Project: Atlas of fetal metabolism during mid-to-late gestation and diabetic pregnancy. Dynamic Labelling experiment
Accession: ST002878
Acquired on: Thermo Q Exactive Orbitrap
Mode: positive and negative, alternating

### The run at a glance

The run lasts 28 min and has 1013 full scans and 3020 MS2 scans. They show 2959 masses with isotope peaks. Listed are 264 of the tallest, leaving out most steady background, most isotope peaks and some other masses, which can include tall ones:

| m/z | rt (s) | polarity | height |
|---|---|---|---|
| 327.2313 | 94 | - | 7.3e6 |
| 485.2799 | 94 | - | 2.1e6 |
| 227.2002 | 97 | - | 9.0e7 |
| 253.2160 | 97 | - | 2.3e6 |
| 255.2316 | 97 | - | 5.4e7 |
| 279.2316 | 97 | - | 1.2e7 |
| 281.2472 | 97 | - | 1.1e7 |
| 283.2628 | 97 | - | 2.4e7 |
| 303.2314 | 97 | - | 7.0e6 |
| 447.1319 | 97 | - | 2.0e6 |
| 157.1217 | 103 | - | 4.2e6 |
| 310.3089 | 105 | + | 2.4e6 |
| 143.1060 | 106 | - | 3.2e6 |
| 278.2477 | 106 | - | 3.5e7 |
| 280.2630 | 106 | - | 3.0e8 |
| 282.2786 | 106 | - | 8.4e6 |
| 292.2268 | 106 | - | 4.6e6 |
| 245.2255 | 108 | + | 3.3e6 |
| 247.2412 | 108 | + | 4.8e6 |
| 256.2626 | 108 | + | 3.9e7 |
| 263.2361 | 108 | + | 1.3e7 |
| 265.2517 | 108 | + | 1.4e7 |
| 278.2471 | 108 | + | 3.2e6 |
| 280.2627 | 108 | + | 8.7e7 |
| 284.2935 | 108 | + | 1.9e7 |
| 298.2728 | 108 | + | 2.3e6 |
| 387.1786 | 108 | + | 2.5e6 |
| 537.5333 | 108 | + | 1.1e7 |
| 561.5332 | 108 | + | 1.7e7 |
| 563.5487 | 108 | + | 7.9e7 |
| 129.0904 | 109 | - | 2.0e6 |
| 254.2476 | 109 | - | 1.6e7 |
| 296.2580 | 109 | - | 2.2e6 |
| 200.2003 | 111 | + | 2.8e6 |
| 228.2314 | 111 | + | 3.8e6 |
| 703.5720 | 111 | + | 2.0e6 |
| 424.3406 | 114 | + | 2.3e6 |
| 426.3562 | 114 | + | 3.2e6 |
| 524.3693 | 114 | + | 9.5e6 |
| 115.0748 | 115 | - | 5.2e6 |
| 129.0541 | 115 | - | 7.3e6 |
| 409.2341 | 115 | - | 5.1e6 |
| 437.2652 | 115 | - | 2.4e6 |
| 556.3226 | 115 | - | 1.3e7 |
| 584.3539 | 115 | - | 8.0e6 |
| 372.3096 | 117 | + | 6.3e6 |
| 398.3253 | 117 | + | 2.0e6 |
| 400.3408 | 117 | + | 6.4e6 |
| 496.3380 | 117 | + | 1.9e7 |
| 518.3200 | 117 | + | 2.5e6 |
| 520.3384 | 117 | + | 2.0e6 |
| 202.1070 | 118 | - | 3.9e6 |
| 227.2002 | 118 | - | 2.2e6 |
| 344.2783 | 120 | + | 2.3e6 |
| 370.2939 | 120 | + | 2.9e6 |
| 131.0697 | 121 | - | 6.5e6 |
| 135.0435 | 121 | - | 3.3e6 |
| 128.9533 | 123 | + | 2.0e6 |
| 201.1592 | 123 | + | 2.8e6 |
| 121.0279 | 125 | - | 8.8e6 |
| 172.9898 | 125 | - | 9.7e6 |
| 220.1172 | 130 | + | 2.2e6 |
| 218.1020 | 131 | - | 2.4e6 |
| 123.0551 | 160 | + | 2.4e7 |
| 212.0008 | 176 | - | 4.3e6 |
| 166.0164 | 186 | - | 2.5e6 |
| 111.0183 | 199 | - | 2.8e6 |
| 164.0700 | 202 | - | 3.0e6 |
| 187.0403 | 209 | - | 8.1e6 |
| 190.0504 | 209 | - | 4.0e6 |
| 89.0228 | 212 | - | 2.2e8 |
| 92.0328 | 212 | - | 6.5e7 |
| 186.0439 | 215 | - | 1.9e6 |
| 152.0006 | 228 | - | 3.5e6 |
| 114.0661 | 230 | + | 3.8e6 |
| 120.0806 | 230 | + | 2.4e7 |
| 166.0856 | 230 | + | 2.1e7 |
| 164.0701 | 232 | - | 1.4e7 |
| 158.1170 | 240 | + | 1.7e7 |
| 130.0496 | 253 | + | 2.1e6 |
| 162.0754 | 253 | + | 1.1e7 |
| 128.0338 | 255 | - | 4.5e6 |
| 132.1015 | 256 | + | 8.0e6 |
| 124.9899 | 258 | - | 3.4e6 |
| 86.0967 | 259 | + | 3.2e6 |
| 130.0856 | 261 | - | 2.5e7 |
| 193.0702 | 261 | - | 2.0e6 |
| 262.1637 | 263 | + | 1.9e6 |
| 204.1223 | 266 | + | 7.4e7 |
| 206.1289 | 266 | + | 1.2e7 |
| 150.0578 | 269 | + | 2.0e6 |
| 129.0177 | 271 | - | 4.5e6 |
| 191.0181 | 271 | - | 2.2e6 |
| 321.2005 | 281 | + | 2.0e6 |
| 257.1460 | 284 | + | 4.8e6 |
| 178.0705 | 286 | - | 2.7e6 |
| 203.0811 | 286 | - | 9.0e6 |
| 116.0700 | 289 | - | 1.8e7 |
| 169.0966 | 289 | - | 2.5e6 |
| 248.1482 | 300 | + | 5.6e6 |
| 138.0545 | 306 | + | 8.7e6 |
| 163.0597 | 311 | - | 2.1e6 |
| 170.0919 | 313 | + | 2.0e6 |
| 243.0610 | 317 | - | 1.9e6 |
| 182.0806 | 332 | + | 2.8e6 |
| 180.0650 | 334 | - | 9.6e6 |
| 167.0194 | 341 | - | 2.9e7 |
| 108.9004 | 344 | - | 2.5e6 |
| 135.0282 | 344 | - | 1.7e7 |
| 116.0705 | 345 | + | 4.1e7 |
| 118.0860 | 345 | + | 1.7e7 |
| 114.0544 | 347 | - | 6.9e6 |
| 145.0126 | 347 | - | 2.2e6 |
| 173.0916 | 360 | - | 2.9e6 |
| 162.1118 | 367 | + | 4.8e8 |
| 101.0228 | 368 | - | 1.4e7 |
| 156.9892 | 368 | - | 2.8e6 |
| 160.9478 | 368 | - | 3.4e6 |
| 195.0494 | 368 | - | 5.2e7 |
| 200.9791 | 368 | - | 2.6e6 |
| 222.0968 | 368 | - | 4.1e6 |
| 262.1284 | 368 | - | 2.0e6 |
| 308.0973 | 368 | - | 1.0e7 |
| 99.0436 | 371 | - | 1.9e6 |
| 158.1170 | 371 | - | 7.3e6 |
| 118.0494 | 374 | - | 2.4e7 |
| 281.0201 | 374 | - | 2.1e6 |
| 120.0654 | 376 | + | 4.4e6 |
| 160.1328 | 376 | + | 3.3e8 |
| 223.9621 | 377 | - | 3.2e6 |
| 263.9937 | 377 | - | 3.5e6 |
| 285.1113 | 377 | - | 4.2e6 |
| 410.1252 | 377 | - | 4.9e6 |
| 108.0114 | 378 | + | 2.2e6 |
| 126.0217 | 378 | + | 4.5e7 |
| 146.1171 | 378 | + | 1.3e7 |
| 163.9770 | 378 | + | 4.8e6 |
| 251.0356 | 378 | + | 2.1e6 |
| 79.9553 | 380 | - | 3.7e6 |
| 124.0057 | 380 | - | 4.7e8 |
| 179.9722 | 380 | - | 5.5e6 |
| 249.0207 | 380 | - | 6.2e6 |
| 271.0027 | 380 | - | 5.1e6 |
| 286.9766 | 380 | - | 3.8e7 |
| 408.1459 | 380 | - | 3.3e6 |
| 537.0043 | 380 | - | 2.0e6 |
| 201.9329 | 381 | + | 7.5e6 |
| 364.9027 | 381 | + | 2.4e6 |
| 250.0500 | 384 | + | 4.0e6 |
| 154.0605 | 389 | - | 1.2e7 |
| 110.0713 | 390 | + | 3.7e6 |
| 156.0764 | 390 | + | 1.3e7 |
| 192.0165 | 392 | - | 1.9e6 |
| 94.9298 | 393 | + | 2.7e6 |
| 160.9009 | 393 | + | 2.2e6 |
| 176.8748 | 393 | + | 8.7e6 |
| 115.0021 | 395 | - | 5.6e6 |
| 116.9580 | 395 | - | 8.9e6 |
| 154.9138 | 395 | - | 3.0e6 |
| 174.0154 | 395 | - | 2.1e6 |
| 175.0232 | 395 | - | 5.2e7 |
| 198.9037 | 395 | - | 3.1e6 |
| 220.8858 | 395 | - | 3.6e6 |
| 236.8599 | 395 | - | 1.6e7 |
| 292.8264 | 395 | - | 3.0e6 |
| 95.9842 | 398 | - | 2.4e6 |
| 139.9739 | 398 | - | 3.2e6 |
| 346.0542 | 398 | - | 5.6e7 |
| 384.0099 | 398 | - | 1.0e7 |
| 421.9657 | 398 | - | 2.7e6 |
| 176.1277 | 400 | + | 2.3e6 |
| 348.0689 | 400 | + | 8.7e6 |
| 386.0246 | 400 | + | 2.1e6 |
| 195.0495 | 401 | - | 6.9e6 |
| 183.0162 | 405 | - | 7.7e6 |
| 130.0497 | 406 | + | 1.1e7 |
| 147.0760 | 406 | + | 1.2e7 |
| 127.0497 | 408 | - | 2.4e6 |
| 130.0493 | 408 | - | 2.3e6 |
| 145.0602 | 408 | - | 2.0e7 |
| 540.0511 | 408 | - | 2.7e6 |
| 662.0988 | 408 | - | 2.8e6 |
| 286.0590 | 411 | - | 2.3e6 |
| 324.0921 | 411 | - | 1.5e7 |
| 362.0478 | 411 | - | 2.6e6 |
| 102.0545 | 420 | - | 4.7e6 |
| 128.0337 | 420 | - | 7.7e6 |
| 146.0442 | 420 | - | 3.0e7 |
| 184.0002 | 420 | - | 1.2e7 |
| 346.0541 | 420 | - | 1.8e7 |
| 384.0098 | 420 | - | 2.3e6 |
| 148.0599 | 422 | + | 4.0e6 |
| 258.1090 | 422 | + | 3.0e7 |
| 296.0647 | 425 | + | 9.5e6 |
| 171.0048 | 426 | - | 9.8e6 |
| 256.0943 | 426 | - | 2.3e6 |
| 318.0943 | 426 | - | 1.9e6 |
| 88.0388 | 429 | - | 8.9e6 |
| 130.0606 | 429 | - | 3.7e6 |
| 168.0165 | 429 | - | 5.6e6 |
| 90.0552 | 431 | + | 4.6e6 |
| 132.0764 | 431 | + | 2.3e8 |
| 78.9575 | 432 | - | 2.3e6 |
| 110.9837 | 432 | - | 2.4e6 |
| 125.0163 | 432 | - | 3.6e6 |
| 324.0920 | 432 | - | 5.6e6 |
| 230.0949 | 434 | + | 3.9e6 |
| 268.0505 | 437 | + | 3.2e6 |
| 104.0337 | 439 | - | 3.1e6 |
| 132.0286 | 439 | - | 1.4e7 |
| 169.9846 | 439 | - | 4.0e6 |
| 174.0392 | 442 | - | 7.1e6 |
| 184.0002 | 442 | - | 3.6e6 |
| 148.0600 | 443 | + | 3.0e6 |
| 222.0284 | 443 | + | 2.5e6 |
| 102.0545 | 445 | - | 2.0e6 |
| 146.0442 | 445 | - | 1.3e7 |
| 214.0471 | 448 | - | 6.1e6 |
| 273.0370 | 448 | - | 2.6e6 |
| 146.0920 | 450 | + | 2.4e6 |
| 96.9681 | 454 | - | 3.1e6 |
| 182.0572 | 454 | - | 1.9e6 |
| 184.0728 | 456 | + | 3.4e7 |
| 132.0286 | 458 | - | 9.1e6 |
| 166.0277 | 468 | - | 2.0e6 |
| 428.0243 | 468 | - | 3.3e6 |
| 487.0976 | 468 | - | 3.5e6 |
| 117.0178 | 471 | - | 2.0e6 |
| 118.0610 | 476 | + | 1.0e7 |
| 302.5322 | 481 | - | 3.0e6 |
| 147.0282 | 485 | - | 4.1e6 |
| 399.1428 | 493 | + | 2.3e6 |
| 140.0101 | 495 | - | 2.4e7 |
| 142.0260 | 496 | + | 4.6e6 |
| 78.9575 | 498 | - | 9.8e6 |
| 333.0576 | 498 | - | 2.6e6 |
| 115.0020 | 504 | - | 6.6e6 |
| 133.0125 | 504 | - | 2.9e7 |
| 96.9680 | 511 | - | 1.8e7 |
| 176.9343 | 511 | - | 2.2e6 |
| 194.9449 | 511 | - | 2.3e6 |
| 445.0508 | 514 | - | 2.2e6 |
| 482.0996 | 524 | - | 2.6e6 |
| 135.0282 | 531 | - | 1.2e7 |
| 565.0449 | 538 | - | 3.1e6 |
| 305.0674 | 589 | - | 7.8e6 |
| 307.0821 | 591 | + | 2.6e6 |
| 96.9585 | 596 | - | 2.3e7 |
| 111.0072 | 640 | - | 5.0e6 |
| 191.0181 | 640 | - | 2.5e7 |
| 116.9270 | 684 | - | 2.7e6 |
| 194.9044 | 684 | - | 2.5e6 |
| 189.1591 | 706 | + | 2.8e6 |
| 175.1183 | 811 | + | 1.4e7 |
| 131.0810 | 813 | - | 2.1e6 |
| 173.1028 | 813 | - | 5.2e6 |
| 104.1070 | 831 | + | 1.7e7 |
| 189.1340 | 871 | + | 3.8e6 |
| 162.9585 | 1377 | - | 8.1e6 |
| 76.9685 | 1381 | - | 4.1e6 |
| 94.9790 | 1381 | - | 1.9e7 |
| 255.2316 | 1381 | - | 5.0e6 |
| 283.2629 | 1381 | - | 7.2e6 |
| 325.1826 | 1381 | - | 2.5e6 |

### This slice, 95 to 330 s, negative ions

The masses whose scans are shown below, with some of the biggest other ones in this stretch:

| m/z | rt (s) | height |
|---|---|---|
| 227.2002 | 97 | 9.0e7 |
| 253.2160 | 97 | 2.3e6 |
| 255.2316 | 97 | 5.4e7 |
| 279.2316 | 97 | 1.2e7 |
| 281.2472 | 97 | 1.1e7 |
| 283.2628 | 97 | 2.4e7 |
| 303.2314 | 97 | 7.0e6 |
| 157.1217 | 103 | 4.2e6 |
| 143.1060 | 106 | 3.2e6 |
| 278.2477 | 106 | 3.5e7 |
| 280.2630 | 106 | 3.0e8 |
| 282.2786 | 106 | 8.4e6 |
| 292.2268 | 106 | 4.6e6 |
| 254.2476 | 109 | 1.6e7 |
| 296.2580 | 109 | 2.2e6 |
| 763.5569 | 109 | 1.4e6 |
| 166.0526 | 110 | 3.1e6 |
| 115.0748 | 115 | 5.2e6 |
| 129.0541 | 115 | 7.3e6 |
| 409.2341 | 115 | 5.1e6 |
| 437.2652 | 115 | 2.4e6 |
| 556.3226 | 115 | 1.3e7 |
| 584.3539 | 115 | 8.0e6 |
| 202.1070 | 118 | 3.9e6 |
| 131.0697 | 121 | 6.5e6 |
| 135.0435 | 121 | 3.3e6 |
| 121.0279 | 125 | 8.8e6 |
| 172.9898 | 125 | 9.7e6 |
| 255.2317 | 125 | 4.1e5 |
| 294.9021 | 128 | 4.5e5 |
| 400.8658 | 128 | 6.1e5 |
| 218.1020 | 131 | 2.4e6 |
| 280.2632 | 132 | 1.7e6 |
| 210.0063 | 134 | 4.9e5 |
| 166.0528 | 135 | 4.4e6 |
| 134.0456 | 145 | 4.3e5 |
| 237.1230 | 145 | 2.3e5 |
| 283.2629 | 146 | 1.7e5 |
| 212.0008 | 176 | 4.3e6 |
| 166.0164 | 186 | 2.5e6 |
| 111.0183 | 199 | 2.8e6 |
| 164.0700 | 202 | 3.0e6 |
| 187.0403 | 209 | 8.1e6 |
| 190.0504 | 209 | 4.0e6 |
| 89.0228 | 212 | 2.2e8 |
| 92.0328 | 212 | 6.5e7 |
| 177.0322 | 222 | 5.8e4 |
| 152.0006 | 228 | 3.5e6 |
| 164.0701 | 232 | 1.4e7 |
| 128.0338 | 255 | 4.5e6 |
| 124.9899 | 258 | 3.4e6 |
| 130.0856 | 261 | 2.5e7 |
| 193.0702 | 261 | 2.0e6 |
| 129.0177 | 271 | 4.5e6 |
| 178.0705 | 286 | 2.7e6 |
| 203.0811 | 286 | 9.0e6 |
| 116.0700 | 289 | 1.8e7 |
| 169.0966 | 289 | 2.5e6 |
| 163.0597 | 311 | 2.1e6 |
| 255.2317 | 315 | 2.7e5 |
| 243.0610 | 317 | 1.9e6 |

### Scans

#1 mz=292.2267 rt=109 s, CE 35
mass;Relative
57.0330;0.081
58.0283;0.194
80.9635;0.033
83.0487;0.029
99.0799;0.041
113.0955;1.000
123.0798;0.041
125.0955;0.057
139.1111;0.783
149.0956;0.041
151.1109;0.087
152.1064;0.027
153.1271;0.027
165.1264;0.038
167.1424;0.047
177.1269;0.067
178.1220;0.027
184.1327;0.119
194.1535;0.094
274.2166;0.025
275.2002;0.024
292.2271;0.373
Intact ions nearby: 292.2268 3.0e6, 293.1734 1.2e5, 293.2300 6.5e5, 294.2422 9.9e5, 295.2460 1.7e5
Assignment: Composition C18H30NO2-; not identified further. Much of the strong signal is not assigned to this ion.

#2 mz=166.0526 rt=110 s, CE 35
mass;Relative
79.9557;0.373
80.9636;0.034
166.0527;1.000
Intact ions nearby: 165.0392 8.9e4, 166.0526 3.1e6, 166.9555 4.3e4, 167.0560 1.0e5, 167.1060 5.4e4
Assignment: Reads as inorganic or metal-containing ion. A better scan would help confirm this.

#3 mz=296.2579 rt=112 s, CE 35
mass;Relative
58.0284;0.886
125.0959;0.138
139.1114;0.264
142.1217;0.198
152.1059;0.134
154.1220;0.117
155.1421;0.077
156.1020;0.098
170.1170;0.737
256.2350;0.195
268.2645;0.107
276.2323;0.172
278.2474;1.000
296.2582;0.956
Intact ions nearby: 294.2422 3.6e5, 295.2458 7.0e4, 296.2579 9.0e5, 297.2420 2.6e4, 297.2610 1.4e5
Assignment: Assigned ions: 278.2474 C18H32NO-, 268.2645 C17H34NO-, 156.1020 C8H14NO2-. A weak lead: FA 18:1;O amide, C18H35NO2, [M-H]-.

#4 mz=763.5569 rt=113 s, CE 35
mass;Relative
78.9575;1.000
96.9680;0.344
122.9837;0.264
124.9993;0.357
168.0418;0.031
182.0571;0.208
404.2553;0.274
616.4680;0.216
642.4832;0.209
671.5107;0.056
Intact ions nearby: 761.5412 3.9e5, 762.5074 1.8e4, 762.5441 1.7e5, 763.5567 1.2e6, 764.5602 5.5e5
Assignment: Peaks explained: 616.4680 C34H67NO6P-, 404.2553 C20H39NO5P-, 124.9993 C4HN2O3-. Tentative composition C40H80N2O9P-. Much of the strong signal is not assigned to this ion.

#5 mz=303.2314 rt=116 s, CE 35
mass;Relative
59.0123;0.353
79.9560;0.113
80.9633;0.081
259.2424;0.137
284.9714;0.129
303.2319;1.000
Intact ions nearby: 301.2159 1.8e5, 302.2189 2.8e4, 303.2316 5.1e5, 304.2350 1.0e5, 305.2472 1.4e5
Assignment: Composition C20H31O2-; not identified further.

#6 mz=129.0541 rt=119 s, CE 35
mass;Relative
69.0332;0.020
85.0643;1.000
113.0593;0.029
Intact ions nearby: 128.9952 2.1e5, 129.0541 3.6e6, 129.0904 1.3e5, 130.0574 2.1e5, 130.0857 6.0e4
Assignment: C6H9O3-; most likely C6H10O3 as [M-H]-. No structure assigned.

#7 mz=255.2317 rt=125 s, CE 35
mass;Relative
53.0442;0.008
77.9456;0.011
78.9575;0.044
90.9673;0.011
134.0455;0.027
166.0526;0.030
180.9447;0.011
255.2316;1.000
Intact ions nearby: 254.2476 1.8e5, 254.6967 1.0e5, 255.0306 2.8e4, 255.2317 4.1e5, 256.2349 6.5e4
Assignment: Tentative composition C16H31O2-.

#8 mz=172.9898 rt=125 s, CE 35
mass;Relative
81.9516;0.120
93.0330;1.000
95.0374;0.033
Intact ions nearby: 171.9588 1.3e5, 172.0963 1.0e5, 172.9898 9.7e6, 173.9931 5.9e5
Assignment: Composition C6H5O4S-; not identified further. A better scan would help confirm this. Much of the strong signal is not assigned to this ion.

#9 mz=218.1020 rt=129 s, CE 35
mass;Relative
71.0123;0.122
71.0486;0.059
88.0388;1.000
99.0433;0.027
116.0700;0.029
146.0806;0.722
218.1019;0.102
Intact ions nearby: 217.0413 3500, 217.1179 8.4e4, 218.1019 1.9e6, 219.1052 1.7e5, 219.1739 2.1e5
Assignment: C9H17NO5, seen as [M-H]-; assigned to pantothenic acid, CC(C)(CO)C(O)C(=O)NCCC(=O)O.

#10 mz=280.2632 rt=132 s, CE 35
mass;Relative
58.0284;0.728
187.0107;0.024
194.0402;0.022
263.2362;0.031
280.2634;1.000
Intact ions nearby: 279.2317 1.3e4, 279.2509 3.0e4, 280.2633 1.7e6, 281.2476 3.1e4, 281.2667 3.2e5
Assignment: Tentative composition C18H34NO-.

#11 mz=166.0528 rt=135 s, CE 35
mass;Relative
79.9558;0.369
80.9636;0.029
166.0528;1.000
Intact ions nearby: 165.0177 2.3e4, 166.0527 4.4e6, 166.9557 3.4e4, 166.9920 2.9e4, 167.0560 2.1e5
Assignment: Reads as inorganic or metal-containing ion. A better scan would help confirm this.

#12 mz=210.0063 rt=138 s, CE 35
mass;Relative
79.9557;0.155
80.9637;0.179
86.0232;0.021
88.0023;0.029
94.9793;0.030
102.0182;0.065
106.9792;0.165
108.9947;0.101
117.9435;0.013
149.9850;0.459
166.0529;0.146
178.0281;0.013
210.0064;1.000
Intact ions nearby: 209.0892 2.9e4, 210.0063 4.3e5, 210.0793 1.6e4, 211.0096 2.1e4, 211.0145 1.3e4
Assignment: Tentative composition C5H8NO6S-. This spectrum alone may not be enough to confirm it.

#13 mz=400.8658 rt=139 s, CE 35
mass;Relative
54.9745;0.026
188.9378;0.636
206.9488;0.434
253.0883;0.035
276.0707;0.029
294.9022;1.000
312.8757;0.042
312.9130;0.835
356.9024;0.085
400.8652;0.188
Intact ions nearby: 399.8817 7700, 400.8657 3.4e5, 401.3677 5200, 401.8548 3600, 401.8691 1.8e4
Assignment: Reads as inorganic or metal-containing ion.

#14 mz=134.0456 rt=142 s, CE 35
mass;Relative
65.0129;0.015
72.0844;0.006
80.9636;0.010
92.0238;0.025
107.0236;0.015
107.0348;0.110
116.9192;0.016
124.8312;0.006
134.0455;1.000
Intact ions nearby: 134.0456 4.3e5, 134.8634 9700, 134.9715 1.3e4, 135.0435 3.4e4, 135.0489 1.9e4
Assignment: Ranked ion formulas (unconfirmed): C4H8NO4- 0.31. Precursor loses HCN to 107.0348. Small ions: 107.0348 C3H7O4-.

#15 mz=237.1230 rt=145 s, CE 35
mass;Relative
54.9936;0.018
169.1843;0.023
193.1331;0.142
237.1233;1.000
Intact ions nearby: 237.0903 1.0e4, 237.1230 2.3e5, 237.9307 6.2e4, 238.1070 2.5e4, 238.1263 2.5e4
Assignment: Tentative composition C12H17N2O3-. A better scan would help confirm this.

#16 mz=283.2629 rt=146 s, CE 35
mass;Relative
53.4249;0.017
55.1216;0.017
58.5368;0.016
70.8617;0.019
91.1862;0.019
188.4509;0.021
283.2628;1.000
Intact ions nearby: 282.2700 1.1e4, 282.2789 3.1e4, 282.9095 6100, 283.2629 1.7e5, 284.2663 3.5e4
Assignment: Composition C18H35O2-; not identified further. A better scan would help confirm this.

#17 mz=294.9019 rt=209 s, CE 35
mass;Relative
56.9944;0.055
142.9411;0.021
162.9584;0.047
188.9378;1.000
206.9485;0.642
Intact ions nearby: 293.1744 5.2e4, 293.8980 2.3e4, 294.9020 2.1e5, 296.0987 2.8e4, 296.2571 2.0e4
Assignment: Reads as inorganic or metal-containing ion.

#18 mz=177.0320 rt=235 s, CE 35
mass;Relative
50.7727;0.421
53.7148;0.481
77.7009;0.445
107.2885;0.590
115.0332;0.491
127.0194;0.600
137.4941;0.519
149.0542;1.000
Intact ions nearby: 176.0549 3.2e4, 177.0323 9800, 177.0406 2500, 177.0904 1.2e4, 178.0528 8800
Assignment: Tentative composition C5H9N2O3S-. A better scan would help confirm this. Much of the strong signal is not assigned to this ion. The spectrum may be mixed.

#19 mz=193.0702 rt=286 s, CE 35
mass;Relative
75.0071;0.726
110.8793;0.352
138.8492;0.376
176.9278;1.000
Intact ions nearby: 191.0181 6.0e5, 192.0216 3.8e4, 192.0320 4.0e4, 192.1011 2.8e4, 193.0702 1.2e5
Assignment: Tentative composition C7H13O6-. A better scan would help confirm this. Much of the strong signal is not assigned to this ion.

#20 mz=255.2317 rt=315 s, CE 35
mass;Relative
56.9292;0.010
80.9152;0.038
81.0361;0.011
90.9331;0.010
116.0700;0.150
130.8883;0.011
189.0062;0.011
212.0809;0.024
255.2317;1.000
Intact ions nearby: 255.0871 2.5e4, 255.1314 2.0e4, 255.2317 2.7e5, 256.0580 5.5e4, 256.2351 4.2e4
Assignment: Tentative composition C16H31O2-.

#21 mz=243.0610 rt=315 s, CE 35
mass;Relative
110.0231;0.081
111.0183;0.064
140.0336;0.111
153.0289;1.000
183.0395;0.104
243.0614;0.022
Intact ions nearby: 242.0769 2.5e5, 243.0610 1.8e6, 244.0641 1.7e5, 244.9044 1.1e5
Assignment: Composition C9H11N2O6-; not identified further.

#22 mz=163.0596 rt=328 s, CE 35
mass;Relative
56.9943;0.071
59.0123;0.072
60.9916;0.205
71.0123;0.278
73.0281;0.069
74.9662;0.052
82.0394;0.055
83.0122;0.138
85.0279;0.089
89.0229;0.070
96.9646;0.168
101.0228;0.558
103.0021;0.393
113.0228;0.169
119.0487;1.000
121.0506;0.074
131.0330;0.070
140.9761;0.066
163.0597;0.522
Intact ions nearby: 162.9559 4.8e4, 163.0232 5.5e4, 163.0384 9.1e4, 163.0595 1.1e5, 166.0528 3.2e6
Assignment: Composition C6H11O5-; not identified further. A better scan would help confirm this. Much of the strong signal is not assigned to this ion. The spectrum may be mixed.

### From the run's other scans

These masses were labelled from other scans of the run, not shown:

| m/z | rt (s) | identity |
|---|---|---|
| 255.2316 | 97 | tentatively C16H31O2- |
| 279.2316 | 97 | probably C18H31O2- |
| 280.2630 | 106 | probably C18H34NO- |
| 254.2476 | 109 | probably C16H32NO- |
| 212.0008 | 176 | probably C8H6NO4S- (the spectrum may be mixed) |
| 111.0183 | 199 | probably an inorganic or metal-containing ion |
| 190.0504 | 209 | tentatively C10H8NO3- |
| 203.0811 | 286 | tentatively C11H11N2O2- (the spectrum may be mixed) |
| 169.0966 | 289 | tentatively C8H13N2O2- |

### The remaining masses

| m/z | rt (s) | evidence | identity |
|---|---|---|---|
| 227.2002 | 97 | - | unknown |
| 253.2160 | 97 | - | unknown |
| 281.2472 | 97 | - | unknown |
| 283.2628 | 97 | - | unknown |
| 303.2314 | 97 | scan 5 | probably C20H31O2- |
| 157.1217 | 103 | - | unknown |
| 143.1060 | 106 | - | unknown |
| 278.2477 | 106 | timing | probably [M-H-H2O]- of the molecule that gives 296.2580 (tentatively FA 18:1;O amide) |
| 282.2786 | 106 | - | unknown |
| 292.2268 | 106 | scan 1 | probably C18H30NO2- (the spectrum may be mixed) |
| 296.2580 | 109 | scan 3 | tentatively FA 18:1;O amide, C18H35NO2 [M-H]- |
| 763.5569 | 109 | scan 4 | tentatively C40H80N2O9P- (the spectrum may be mixed) |
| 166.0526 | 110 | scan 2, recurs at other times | probably an inorganic or metal-containing ion (perhaps background, or a peak's tail) |
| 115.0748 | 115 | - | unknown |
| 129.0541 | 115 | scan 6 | probably C6H10O3 [M-H]- |
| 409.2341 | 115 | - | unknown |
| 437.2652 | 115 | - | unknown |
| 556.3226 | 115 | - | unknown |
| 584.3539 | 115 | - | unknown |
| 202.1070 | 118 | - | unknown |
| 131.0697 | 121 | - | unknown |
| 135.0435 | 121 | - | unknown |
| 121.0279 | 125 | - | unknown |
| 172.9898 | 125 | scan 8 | probably C6H5O4S- (the spectrum may be mixed) |
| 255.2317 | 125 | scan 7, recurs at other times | tentatively C16H31O2- (perhaps background, or a peak's tail) |
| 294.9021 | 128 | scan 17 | probably an inorganic or metal-containing ion |
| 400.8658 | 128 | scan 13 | probably an inorganic or metal-containing ion |
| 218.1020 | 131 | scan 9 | likely pantothenic acid, C9H17NO5 [M-H]- |
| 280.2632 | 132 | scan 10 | tentatively C18H34NO- |
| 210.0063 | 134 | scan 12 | tentatively C5H8NO6S- |
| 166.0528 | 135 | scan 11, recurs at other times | probably an inorganic or metal-containing ion (perhaps background, or a peak's tail) |
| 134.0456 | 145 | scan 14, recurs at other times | unknown (perhaps background, or a peak's tail) |
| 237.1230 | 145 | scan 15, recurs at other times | tentatively C12H17N2O3- (perhaps background, or a peak's tail) |
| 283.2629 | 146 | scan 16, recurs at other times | probably C18H35O2- (perhaps background, or a peak's tail) |
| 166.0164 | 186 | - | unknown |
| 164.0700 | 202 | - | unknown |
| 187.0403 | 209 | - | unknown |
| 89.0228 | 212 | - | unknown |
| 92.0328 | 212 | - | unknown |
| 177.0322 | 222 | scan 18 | tentatively C5H9N2O3S- (the spectrum may be mixed) |
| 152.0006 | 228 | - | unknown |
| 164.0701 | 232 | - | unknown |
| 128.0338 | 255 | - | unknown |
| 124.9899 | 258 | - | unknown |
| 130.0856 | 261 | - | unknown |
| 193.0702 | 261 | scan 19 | tentatively C7H13O6- (the spectrum may be mixed) |
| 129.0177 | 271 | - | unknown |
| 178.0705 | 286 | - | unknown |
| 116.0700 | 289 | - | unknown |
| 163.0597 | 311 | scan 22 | probably C6H11O5- (the spectrum may be mixed) |
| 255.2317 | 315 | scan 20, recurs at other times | tentatively C16H31O2- (perhaps background, or a peak's tail) |
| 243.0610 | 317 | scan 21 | probably C9H11N2O6- |

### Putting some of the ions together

- At 109 s, 2 masses probably come from one molecule, tentatively FA 18:1;O amide (C18H35NO2): 296.2580 [M-H]- and 278.2477 [M-H-H2O]-.